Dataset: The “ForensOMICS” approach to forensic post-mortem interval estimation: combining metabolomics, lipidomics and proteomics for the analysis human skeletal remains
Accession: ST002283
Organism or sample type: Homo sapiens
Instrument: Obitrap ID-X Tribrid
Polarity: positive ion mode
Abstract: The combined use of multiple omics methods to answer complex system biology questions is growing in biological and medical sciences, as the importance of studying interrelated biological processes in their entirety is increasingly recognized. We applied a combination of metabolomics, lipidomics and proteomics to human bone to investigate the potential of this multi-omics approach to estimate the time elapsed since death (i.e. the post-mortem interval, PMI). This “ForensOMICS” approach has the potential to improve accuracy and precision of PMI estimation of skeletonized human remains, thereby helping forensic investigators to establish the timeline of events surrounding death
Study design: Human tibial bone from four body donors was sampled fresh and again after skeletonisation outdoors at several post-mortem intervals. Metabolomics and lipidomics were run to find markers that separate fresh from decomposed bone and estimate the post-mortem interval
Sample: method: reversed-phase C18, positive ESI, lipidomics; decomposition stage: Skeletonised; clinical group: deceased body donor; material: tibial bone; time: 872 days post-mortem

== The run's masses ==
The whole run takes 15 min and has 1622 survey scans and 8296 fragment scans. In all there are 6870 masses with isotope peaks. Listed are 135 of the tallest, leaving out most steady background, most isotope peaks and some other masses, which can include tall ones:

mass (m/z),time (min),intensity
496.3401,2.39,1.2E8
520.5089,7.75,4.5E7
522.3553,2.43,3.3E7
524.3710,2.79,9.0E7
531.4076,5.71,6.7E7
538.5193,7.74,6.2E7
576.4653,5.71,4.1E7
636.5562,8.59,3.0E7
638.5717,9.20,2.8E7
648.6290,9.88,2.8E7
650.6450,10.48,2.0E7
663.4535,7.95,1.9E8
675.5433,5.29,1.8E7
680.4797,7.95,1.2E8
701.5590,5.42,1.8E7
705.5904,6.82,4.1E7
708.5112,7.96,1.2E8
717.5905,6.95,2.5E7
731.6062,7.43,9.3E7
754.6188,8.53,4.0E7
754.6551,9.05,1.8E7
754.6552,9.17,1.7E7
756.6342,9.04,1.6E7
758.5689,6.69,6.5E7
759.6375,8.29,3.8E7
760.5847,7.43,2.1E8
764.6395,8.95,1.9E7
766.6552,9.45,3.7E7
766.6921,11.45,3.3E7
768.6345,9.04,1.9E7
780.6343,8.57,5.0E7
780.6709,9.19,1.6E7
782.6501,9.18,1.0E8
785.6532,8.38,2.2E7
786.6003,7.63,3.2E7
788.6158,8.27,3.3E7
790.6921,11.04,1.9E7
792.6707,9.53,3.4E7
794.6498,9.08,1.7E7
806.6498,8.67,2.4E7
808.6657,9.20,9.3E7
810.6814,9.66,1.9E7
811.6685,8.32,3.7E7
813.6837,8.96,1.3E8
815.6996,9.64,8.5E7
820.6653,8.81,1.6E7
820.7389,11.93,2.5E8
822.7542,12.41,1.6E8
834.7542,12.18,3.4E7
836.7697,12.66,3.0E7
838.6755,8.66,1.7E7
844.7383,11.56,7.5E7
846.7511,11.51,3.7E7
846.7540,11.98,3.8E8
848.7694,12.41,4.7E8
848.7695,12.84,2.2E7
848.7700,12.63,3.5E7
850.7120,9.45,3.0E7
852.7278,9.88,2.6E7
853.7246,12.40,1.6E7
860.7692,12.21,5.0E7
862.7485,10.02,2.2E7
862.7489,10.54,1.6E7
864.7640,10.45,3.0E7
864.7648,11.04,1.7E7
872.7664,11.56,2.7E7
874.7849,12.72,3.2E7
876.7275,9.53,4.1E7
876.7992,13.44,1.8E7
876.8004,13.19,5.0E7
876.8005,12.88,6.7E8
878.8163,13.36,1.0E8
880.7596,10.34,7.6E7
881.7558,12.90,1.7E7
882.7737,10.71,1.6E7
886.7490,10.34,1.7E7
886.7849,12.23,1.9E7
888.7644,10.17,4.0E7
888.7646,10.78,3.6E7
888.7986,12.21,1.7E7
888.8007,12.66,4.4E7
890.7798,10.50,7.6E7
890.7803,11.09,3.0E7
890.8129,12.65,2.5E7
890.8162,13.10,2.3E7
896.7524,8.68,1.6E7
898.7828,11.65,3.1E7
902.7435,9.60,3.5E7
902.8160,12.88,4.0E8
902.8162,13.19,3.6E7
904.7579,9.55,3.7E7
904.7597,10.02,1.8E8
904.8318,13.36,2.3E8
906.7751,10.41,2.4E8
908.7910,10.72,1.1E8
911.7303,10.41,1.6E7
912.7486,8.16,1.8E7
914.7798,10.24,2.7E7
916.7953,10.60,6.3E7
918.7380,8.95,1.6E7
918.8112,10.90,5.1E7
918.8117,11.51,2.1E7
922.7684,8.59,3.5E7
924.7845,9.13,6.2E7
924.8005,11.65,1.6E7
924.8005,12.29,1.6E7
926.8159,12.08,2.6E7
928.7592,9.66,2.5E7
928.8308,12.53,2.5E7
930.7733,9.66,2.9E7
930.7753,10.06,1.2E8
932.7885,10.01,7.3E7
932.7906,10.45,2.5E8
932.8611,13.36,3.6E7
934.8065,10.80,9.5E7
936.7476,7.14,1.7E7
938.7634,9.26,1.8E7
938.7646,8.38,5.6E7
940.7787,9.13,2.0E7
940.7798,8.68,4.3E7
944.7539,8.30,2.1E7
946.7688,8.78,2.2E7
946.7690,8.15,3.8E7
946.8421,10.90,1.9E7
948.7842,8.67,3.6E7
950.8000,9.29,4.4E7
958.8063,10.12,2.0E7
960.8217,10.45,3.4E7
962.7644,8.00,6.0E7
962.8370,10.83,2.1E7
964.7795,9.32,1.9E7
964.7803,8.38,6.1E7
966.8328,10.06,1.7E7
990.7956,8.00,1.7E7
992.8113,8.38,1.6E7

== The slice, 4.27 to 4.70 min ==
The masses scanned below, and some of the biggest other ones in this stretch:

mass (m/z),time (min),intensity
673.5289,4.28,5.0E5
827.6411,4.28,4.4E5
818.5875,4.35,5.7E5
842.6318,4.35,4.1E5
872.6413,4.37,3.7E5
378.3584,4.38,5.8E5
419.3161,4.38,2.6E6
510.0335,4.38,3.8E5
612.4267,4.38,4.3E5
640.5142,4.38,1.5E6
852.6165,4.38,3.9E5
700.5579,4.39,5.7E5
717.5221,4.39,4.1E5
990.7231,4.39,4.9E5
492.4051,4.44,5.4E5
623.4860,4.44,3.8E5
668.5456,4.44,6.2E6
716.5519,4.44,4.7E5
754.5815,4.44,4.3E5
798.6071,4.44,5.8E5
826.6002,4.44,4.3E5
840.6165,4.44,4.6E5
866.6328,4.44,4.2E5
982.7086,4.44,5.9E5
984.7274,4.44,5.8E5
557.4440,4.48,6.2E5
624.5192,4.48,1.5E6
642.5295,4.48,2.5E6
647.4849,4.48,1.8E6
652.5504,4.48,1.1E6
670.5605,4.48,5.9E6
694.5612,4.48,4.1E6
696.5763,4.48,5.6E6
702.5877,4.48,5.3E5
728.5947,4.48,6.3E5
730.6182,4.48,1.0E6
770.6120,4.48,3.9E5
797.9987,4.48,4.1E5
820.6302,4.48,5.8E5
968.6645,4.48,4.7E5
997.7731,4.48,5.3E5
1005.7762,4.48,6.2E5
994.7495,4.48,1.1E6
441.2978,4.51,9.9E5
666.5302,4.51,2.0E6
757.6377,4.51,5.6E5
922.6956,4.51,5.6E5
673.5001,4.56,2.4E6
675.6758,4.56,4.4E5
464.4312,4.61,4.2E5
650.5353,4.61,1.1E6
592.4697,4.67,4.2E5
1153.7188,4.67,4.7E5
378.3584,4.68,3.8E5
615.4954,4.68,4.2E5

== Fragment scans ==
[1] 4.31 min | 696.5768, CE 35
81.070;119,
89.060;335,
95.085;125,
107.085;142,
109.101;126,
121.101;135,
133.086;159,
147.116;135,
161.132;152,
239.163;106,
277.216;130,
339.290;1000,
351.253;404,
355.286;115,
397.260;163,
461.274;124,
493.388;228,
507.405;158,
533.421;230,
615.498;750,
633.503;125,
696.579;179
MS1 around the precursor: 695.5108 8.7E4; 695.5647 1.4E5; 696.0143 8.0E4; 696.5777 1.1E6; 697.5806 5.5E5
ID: Likely formula C41H74O7 ([M+NH4]+, ion C41H78NO7+).
Peak formulas, by exact mass: m/z 81.070 C6H9+; m/z 95.085 C7H11+; m/z 107.085 C8H11+; m/z 109.101 C8H13+; m/z 147.116 C11H15+; m/z 161.132 C12H17+; m/z 239.163 C14H23O3+; m/z 277.216 C18H29O2+; m/z 339.290 C21H39O3+; m/z 351.253 C21H35O4+; m/z 355.286 C24H37NO+•; m/z 493.388 C30H53O5+; m/z 507.405 C31H55O5+ (C10H23NO2 lost); m/z 615.498 C39H67O5+; m/z 696.579 C41H78NO7+ precursor

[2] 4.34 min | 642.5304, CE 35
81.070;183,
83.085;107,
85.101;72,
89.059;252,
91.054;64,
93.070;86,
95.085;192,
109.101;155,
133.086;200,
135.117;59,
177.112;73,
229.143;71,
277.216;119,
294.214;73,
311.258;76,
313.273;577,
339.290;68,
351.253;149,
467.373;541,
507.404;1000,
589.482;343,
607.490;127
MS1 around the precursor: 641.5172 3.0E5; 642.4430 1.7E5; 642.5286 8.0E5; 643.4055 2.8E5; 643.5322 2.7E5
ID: Best ion formula, uncertain: C37H72NO7+.
Peak formulas, by exact mass: m/z 81.070 C6H9+; m/z 83.085 C6H11+; m/z 85.101 C6H13+; m/z 91.054 C7H7+; m/z 93.070 C7H9+; m/z 95.085 C7H11+; m/z 109.101 C8H13+; m/z 229.143 C12H21O4+; m/z 277.216 C18H29O2+; m/z 311.258 C19H35O3+; m/z 313.273 C19H37O3+; m/z 339.290 C21H39O3+; m/z 351.253 C21H35O4+; m/z 467.373 C28H51O5+ (C9H21NO2 lost); m/z 589.482 C37H65O5+ (2 H2O + NH3 lost); m/z 607.490 C37H67O6+ (H2O + NH3 lost)

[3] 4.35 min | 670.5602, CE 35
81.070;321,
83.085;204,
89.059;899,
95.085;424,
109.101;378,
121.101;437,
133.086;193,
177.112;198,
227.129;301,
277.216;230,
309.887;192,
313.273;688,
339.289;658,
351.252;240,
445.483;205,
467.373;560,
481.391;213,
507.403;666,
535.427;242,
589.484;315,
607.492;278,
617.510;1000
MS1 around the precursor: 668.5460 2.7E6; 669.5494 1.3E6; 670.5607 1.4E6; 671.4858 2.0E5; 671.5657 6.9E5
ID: Best ion formula, uncertain: C39H76NO7+.
Peak formulas, by exact mass: m/z 81.070 C6H9+; m/z 83.085 C6H11+; m/z 95.085 C7H11+; m/z 109.101 C8H13+; m/z 277.216 C18H29O2+; m/z 313.273 C19H37O3+; m/z 339.289 C21H39O3+; m/z 351.252 C21H35O4+; m/z 467.373 C28H51O5+; m/z 589.484 C37H65O5+; m/z 607.492 C37H67O6+; m/z 617.510 C39H69O5+ (2 H2O + NH3 lost)

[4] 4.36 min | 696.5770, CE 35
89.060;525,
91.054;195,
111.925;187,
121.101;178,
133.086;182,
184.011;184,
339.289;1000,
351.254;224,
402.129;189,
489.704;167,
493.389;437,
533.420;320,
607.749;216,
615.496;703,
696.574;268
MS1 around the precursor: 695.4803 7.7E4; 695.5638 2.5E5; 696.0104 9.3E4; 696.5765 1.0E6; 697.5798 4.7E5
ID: Likely formula C41H74O7 ([M+NH4]+, ion C41H78NO7+). A better scan would help confirm this.
Peak formulas, by exact mass: m/z 91.054 C7H7+; m/z 339.289 C21H39O3+; m/z 351.254 C21H35O4+; m/z 493.389 C30H53O5+; m/z 615.496 C39H67O5+; m/z 696.574 C41H78NO7+ precursor

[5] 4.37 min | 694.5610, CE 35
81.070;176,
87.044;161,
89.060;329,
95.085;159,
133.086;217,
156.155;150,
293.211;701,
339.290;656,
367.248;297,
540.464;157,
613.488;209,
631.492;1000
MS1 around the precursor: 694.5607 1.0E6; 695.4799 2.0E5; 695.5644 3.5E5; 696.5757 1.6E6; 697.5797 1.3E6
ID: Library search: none. No formula scored well. Low-mass fragments fit 95.085 C7H11+, 89.060 C4H9O2+, 87.044 C4H7O2+, 81.070 C6H9+.

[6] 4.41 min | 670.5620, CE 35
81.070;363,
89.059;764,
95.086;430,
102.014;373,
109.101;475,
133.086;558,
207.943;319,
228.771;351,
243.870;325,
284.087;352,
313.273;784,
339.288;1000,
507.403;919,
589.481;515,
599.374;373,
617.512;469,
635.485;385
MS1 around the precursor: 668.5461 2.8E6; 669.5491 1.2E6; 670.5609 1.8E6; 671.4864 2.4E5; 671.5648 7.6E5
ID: Best ion formula, uncertain: C39H76NO7+.
Peak formulas, by exact mass: m/z 81.070 C6H9+; m/z 95.086 C7H11+; m/z 109.101 C8H13+; m/z 313.273 C19H37O3+; m/z 339.288 C21H39O3+; m/z 589.481 C37H65O5+; m/z 617.512 C39H69O5+ (2 H2O + NH3 lost)

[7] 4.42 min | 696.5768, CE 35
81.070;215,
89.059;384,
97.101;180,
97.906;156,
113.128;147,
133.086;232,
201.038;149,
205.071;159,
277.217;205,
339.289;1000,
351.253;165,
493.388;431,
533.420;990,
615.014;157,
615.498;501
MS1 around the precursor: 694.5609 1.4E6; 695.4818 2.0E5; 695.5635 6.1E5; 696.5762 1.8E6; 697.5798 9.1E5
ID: Likely formula C41H74O7 ([M+NH4]+, ion C41H78NO7+). A better scan would help confirm this.
Peak formulas, by exact mass: m/z 81.070 C6H9+; m/z 97.101 C7H13+; m/z 201.038 C8H9O6+; m/z 205.071 C8H13O6+; m/z 277.217 C18H29O2+; m/z 339.289 C21H39O3+; m/z 351.253 C21H35O4+; m/z 493.388 C30H53O5+; m/z 615.498 C39H67O5+

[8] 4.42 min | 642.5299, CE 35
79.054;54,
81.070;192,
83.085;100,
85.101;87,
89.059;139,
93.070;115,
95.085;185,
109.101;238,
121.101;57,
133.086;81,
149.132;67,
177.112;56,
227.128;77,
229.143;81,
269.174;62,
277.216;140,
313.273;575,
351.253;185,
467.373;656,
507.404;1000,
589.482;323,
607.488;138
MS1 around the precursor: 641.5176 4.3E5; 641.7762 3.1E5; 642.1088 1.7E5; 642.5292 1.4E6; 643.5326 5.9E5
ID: Best ion formula, uncertain: C37H72NO7+.
Peak formulas, by exact mass: m/z 79.054 C6H7+; m/z 81.070 C6H9+; m/z 83.085 C6H11+; m/z 85.101 C6H13+; m/z 93.070 C7H9+; m/z 95.085 C7H11+; m/z 109.101 C8H13+; m/z 149.132 C11H17+; m/z 227.128 C12H19O4+; m/z 229.143 C12H21O4+; m/z 269.174 C15H25O4+; m/z 277.216 C18H29O2+; m/z 313.273 C19H37O3+; m/z 351.253 C21H35O4+; m/z 467.373 C28H51O5+ (C9H21NO2 lost); m/z 589.482 C37H65O5+ (2 H2O + NH3 lost)

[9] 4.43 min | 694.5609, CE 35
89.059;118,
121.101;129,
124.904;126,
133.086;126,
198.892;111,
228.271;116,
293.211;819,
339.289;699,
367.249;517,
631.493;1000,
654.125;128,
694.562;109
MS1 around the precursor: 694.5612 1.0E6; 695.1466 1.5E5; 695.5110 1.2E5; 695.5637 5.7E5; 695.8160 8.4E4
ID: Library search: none. No formula scored well. Low-mass fragments fit 89.059 C4H9O2+.

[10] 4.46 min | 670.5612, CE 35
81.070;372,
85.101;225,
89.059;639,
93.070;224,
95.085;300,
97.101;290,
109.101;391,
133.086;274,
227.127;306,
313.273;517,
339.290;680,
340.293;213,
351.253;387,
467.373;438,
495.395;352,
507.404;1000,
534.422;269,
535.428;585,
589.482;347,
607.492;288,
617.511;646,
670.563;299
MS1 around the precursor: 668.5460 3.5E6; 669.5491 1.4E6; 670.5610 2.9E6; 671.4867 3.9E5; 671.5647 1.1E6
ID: Best ion formula, uncertain: C39H76NO7+.
Peak formulas, by exact mass: m/z 81.070 C6H9+; m/z 85.101 C6H13+; m/z 93.070 C7H9+; m/z 95.085 C7H11+; m/z 97.101 C7H13+; m/z 109.101 C8H13+; m/z 227.127 C12H19O4+; m/z 313.273 C19H37O3+; m/z 339.290 C21H39O3+; m/z 351.253 C21H35O4+; m/z 467.373 C28H51O5+; m/z 589.482 C37H65O5+; m/z 607.492 C37H67O6+; m/z 617.511 C39H69O5+ (2 H2O + NH3 lost); m/z 670.563 C39H76NO7+ precursor

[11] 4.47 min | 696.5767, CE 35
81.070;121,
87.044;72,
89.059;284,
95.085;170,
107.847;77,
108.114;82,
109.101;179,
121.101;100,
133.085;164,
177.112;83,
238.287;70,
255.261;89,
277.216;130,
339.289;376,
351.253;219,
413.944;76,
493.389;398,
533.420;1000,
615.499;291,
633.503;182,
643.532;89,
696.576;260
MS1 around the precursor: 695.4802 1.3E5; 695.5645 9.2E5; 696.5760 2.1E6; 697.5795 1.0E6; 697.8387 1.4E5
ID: Likely formula C41H74O7 ([M+NH4]+, ion C41H78NO7+). A better scan would help confirm this.
Peak formulas, by exact mass: m/z 81.070 C6H9+; m/z 87.044 C4H7O2+; m/z 95.085 C7H11+; m/z 109.101 C8H13+; m/z 277.216 C18H29O2+; m/z 339.289 C21H39O3+; m/z 351.253 C21H35O4+; m/z 493.389 C30H53O5+; m/z 615.499 C39H67O5+; m/z 696.576 C41H78NO7+ precursor

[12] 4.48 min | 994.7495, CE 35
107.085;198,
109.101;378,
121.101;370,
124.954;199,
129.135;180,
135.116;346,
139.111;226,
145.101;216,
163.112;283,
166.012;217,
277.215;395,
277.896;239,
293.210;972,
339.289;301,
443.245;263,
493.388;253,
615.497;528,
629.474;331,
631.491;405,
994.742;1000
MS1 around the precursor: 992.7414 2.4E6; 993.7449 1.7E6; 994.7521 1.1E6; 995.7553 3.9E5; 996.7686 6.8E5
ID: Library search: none. No formula scored well. Low-mass fragments fit 163.112 C11H15O+, 145.101 C11H13+, 109.101 C8H13+, 107.085 C8H11+.

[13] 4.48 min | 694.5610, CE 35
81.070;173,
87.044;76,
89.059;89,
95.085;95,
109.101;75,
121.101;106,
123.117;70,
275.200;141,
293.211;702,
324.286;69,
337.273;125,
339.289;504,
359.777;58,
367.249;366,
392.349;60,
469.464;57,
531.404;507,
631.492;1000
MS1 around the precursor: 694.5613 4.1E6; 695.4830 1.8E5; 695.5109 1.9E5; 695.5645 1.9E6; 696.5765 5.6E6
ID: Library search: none. No formula scored well. Low-mass fragments fit 123.117 C9H15+, 109.101 C8H13+, 95.085 C7H11+, 89.059 C4H9O2+, 87.044 C4H7O2+, 81.070 C6H9+.

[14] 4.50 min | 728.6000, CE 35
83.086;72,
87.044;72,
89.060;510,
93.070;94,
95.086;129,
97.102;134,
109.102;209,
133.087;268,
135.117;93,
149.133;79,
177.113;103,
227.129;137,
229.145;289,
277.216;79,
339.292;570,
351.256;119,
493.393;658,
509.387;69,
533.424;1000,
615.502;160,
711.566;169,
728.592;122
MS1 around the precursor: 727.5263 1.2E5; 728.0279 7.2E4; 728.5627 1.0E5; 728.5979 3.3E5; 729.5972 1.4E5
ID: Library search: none. No formula scored well. Low-mass fragments fit 109.102 C8H13+, 97.102 C7H13+, 95.086 C7H11+, 93.070 C7H9+, 89.060 C4H9O2+, 87.044 C4H7O2+, 83.086 C6H11+.

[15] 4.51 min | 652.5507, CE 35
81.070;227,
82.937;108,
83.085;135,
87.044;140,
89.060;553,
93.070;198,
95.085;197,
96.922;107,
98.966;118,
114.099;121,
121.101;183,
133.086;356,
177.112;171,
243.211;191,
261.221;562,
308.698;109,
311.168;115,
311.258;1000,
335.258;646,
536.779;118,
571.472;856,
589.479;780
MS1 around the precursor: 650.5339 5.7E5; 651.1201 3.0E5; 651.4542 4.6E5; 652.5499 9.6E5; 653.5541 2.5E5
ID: Best ion formula, uncertain: C39H74NO6+.
Peak formulas, by exact mass: m/z 81.070 C6H9+; m/z 83.085 C6H11+; m/z 87.044 C4H7O2+; m/z 93.070 C7H9+; m/z 95.085 C7H11+; m/z 243.211 C18H27+; m/z 261.221 C18H29O+; m/z 311.258 C19H35O3+; m/z 335.258 C21H35O3+; m/z 571.472 C37H63O4+; m/z 589.479 C37H65O5+

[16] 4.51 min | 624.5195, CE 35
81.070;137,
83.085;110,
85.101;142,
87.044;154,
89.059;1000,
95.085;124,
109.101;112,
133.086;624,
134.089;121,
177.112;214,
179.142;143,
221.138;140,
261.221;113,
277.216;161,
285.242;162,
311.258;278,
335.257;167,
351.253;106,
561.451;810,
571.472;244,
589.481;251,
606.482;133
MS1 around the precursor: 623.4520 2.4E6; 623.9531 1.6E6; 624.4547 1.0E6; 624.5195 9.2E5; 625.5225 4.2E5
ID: Best ion formula, uncertain: C37H70NO6+. The spectrum may be mixed.
Peak formulas, by exact mass: m/z 81.070 C6H9+; m/z 83.085 C6H11+; m/z 85.101 C6H13+; m/z 87.044 C4H7O2+; m/z 95.085 C7H11+; m/z 109.101 C8H13+; m/z 179.142 C12H19O+; m/z 261.221 C18H29O+; m/z 277.216 C18H29O2+; m/z 285.242 C17H33O3+; m/z 311.258 C19H35O3+; m/z 335.257 C21H35O3+; m/z 351.253 C21H35O4+; m/z 561.451 C35H61O5+; m/z 571.472 C37H63O4+ (2 H2O + NH3 lost); m/z 589.481 C37H65O5+ (H2O + NH3 lost); m/z 606.482 C37H66O6+•

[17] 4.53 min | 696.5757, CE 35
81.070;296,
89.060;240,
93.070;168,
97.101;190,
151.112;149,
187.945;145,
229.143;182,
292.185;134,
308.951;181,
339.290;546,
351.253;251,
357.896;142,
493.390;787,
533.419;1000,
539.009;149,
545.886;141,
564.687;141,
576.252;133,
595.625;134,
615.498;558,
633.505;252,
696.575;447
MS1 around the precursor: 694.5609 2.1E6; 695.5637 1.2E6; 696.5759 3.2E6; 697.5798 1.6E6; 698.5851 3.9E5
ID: Best ion formula, uncertain: C41H78NO7+. A better scan would help confirm this.
Peak formulas, by exact mass: m/z 81.070 C6H9+; m/z 93.070 C7H9+; m/z 97.101 C7H13+; m/z 151.112 C10H15O+; m/z 229.143 C12H21O4+; m/z 339.290 C21H39O3+; m/z 351.253 C21H35O4+; m/z 493.390 C30H53O5+; m/z 615.498 C39H67O5+; m/z 633.505 C39H69O6+; m/z 696.575 C41H78NO7+ precursor

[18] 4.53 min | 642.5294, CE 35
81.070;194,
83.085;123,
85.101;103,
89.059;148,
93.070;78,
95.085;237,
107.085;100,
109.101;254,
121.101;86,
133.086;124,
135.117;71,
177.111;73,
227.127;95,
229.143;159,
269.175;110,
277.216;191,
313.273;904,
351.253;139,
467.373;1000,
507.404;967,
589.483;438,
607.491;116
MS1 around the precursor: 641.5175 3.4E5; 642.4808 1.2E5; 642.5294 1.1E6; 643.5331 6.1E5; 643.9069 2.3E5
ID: Best ion formula, uncertain: C37H72NO7+.
Peak formulas, by exact mass: m/z 81.070 C6H9+; m/z 83.085 C6H11+; m/z 85.101 C6H13+; m/z 93.070 C7H9+; m/z 95.085 C7H11+; m/z 107.085 C8H11+; m/z 109.101 C8H13+; m/z 227.127 C12H19O4+; m/z 229.143 C12H21O4+; m/z 269.175 C15H25O4+; m/z 277.216 C18H29O2+; m/z 313.273 C19H37O3+; m/z 351.253 C21H35O4+; m/z 467.373 C28H51O5+ (C9H21NO2 lost); m/z 589.483 C37H65O5+ (2 H2O + NH3 lost); m/z 607.491 C37H67O6+ (H2O + NH3 lost)

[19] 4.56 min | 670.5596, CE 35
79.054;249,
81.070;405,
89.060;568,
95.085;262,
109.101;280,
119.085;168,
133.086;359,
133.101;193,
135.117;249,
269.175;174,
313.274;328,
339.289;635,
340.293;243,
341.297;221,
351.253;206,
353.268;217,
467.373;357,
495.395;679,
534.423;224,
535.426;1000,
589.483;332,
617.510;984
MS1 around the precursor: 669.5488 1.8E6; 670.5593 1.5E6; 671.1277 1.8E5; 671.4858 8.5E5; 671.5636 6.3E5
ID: Best ion formula, uncertain: C39H76NO7+. A better scan would help confirm this.
Peak formulas, by exact mass: m/z 79.054 C6H7+; m/z 81.070 C6H9+; m/z 95.085 C7H11+; m/z 109.101 C8H13+; m/z 119.085 C9H11+; m/z 269.175 C15H25O4+; m/z 313.274 C19H37O3+; m/z 339.289 C21H39O3+; m/z 351.253 C21H35O4+; m/z 353.268 C21H37O4+; m/z 467.373 C28H51O5+; m/z 589.483 C37H65O5+; m/z 617.510 C39H69O5+ (2 H2O + NH3 lost)

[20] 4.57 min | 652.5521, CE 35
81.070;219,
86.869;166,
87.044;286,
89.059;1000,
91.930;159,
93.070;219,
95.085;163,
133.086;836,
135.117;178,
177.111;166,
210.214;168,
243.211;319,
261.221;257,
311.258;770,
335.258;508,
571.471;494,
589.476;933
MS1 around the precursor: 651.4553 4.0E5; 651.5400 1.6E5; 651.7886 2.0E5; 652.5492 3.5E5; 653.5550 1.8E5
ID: Best ion formula, uncertain: C39H74NO6+.
Peak formulas, by exact mass: m/z 81.070 C6H9+; m/z 87.044 C4H7O2+; m/z 93.070 C7H9+; m/z 95.085 C7H11+; m/z 243.211 C18H27+; m/z 261.221 C18H29O+; m/z 311.258 C19H35O3+; m/z 335.258 C21H35O3+; m/z 571.471 C37H63O4+

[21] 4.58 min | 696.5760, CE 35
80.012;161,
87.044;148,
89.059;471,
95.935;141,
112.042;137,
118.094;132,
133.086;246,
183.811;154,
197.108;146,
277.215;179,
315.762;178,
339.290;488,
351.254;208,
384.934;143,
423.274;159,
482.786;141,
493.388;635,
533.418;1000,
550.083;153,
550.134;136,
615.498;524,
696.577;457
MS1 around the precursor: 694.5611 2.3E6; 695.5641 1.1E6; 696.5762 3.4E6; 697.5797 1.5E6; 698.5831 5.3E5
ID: Best ion formula, uncertain: C41H78NO7+. A better scan would help confirm this.
Peak formulas, by exact mass: m/z 87.044 C4H7O2+; m/z 277.215 C18H29O2+; m/z 339.290 C21H39O3+; m/z 351.254 C24H33NO+•; m/z 493.388 C30H53O5+; m/z 615.498 C39H67O5+; m/z 696.577 C41H78NO7+ precursor

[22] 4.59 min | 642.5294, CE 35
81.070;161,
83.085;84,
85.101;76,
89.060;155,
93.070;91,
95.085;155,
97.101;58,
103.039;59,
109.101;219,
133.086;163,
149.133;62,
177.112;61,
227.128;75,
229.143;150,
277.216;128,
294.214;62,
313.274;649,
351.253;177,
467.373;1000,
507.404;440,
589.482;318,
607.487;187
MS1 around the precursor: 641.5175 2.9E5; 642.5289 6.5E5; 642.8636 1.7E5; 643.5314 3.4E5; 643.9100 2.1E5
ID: Best ion formula, uncertain: C37H72NO7+.
Peak formulas, by exact mass: m/z 81.070 C6H9+; m/z 83.085 C6H11+; m/z 85.101 C6H13+; m/z 93.070 C7H9+; m/z 95.085 C7H11+; m/z 97.101 C7H13+; m/z 103.039 C4H7O3+; m/z 109.101 C8H13+; m/z 149.133 C11H17+; m/z 227.128 C12H19O4+; m/z 229.143 C12H21O4+; m/z 277.216 C18H29O2+; m/z 313.274 C19H37O3+; m/z 351.253 C21H35O4+; m/z 467.373 C28H51O5+ (C9H21NO2 lost); m/z 589.482 C37H65O5+ (2 H2O + NH3 lost)

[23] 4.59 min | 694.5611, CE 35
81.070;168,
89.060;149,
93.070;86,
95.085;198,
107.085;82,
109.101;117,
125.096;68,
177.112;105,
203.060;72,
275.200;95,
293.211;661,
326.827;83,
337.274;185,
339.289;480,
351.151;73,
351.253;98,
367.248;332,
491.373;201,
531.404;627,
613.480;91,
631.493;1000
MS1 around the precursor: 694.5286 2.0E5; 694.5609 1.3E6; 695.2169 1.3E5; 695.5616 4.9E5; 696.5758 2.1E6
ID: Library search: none. No formula scored well. Low-mass fragments fit 109.101 C8H13+, 107.085 C8H11+, 95.085 C7H11+, 93.070 C7H9+, 89.060 C4H9O2+, 81.070 C6H9+.

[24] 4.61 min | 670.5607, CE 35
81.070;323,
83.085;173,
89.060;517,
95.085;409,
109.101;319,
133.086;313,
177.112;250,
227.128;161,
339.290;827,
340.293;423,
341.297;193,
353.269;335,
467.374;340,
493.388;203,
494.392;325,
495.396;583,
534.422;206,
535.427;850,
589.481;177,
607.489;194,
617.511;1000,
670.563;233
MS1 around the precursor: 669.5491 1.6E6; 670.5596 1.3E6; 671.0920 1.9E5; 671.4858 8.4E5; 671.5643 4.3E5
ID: Best ion formula, uncertain: C39H76NO7+.
Peak formulas, by exact mass: m/z 81.070 C6H9+; m/z 83.085 C6H11+; m/z 95.085 C7H11+; m/z 109.101 C8H13+; m/z 227.128 C12H19O4+; m/z 339.290 C21H39O3+; m/z 353.269 C21H37O4+; m/z 467.374 C28H51O5+; m/z 589.481 C37H65O5+; m/z 617.511 C39H69O5+ (2 H2O + NH3 lost); m/z 670.563 C39H76NO7+ precursor

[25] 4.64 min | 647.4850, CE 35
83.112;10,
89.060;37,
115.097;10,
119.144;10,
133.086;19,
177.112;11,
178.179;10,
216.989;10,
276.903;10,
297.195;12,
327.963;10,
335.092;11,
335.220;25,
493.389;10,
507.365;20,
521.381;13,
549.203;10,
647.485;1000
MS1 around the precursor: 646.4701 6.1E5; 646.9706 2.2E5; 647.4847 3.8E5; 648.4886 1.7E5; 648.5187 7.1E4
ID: Likely formula C37H68O7 ([M+Na]+, ion C37H68NaO7+). A better scan would help confirm this.
Peak formulas, by exact mass: m/z 493.389 C30H53O5+ (C7H15NaO2 lost); m/z 647.485 C37H68NaO7+ precursor

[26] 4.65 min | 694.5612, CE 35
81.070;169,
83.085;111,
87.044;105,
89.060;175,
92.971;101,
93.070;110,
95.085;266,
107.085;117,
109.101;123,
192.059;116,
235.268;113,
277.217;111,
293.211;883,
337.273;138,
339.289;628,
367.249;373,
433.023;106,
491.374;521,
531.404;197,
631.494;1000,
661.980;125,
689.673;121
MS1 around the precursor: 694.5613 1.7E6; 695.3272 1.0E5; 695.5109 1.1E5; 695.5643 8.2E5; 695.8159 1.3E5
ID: Best ion formula, uncertain: C41H76NO7+. Another ion of the same compound would help confirm this.
Peak formulas, by exact mass: m/z 81.070 C6H9+; m/z 83.085 C6H11+; m/z 87.044 C4H7O2+; m/z 93.070 C7H9+; m/z 95.085 C7H11+; m/z 107.085 C8H11+; m/z 109.101 C8H13+; m/z 277.217 C18H29O2+; m/z 293.211 C18H29O3+; m/z 337.273 C21H37O3+; m/z 339.289 C21H39O3+; m/z 367.249 C24H33NO2+•; m/z 491.374 C30H51O5+; m/z 631.494 C39H67O6+

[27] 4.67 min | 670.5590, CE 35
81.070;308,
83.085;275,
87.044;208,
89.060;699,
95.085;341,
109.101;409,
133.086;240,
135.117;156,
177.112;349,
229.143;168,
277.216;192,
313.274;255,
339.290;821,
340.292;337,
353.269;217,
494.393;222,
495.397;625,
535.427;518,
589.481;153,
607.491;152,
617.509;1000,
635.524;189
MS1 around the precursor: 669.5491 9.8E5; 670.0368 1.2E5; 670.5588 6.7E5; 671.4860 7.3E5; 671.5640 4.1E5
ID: Best ion formula, uncertain: C39H76NO7+. A better scan would help confirm this.
Peak formulas, by exact mass: m/z 81.070 C6H9+; m/z 83.085 C6H11+; m/z 87.044 C4H7O2+; m/z 95.085 C7H11+; m/z 109.101 C8H13+; m/z 229.143 C12H21O4+; m/z 277.216 C18H29O2+; m/z 313.274 C19H37O3+; m/z 339.290 C21H39O3+; m/z 353.269 C21H37O4+; m/z 589.481 C37H65O5+; m/z 607.491 C37H67O6+; m/z 635.524 C39H71O6+ (H2O + NH3 lost)

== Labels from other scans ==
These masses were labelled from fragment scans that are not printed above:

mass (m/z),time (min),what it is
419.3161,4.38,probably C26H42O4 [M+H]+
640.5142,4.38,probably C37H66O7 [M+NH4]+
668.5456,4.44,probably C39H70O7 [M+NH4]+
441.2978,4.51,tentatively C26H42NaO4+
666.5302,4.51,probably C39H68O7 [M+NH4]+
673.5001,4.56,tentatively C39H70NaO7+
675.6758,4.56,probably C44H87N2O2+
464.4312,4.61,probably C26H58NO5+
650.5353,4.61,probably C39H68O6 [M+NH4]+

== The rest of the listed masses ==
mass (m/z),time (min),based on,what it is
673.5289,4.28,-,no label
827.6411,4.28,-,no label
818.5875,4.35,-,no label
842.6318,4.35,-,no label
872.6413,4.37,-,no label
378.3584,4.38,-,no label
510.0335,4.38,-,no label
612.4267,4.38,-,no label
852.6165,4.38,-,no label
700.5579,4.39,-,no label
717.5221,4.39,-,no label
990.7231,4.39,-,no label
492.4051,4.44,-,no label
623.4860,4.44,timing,probably [M+H]+ of the molecule that gives 640.5142 (C37H66O7)
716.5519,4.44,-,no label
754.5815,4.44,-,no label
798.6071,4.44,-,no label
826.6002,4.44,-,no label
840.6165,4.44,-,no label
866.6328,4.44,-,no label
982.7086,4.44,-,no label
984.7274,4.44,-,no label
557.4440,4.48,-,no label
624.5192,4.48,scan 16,tentatively C37H70NO6+ (the spectrum may be mixed)
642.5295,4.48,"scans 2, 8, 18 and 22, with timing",probably [M+NH4]+ of the molecule that gives 647.4849 (C37H68O7)
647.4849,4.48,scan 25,probably C37H68O7 [M+Na]+
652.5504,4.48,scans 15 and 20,tentatively C39H74NO6+
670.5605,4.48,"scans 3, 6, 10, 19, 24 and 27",tentatively C39H76NO7+
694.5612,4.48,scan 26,tentatively C41H76NO7+
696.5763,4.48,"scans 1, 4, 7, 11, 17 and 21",probably C41H74O7 [M+NH4]+
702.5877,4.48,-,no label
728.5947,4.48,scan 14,no label
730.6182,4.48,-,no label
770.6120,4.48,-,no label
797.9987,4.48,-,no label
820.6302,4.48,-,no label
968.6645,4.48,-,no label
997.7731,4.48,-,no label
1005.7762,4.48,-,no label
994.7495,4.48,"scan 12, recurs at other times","no label (perhaps background, or a peak's tail)"
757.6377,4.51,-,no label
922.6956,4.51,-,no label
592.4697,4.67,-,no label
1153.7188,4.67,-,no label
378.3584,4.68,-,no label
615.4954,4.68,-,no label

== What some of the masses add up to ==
- At 4.38 min, 2 masses probably come from one molecule, C37H66O7: 640.5142 [M+NH4]+ and 623.4860 [M+H]+.
- At 4.48 min, 2 masses probably come from one molecule, C37H68O7: 647.4849 [M+Na]+ and 642.5295 [M+NH4]+.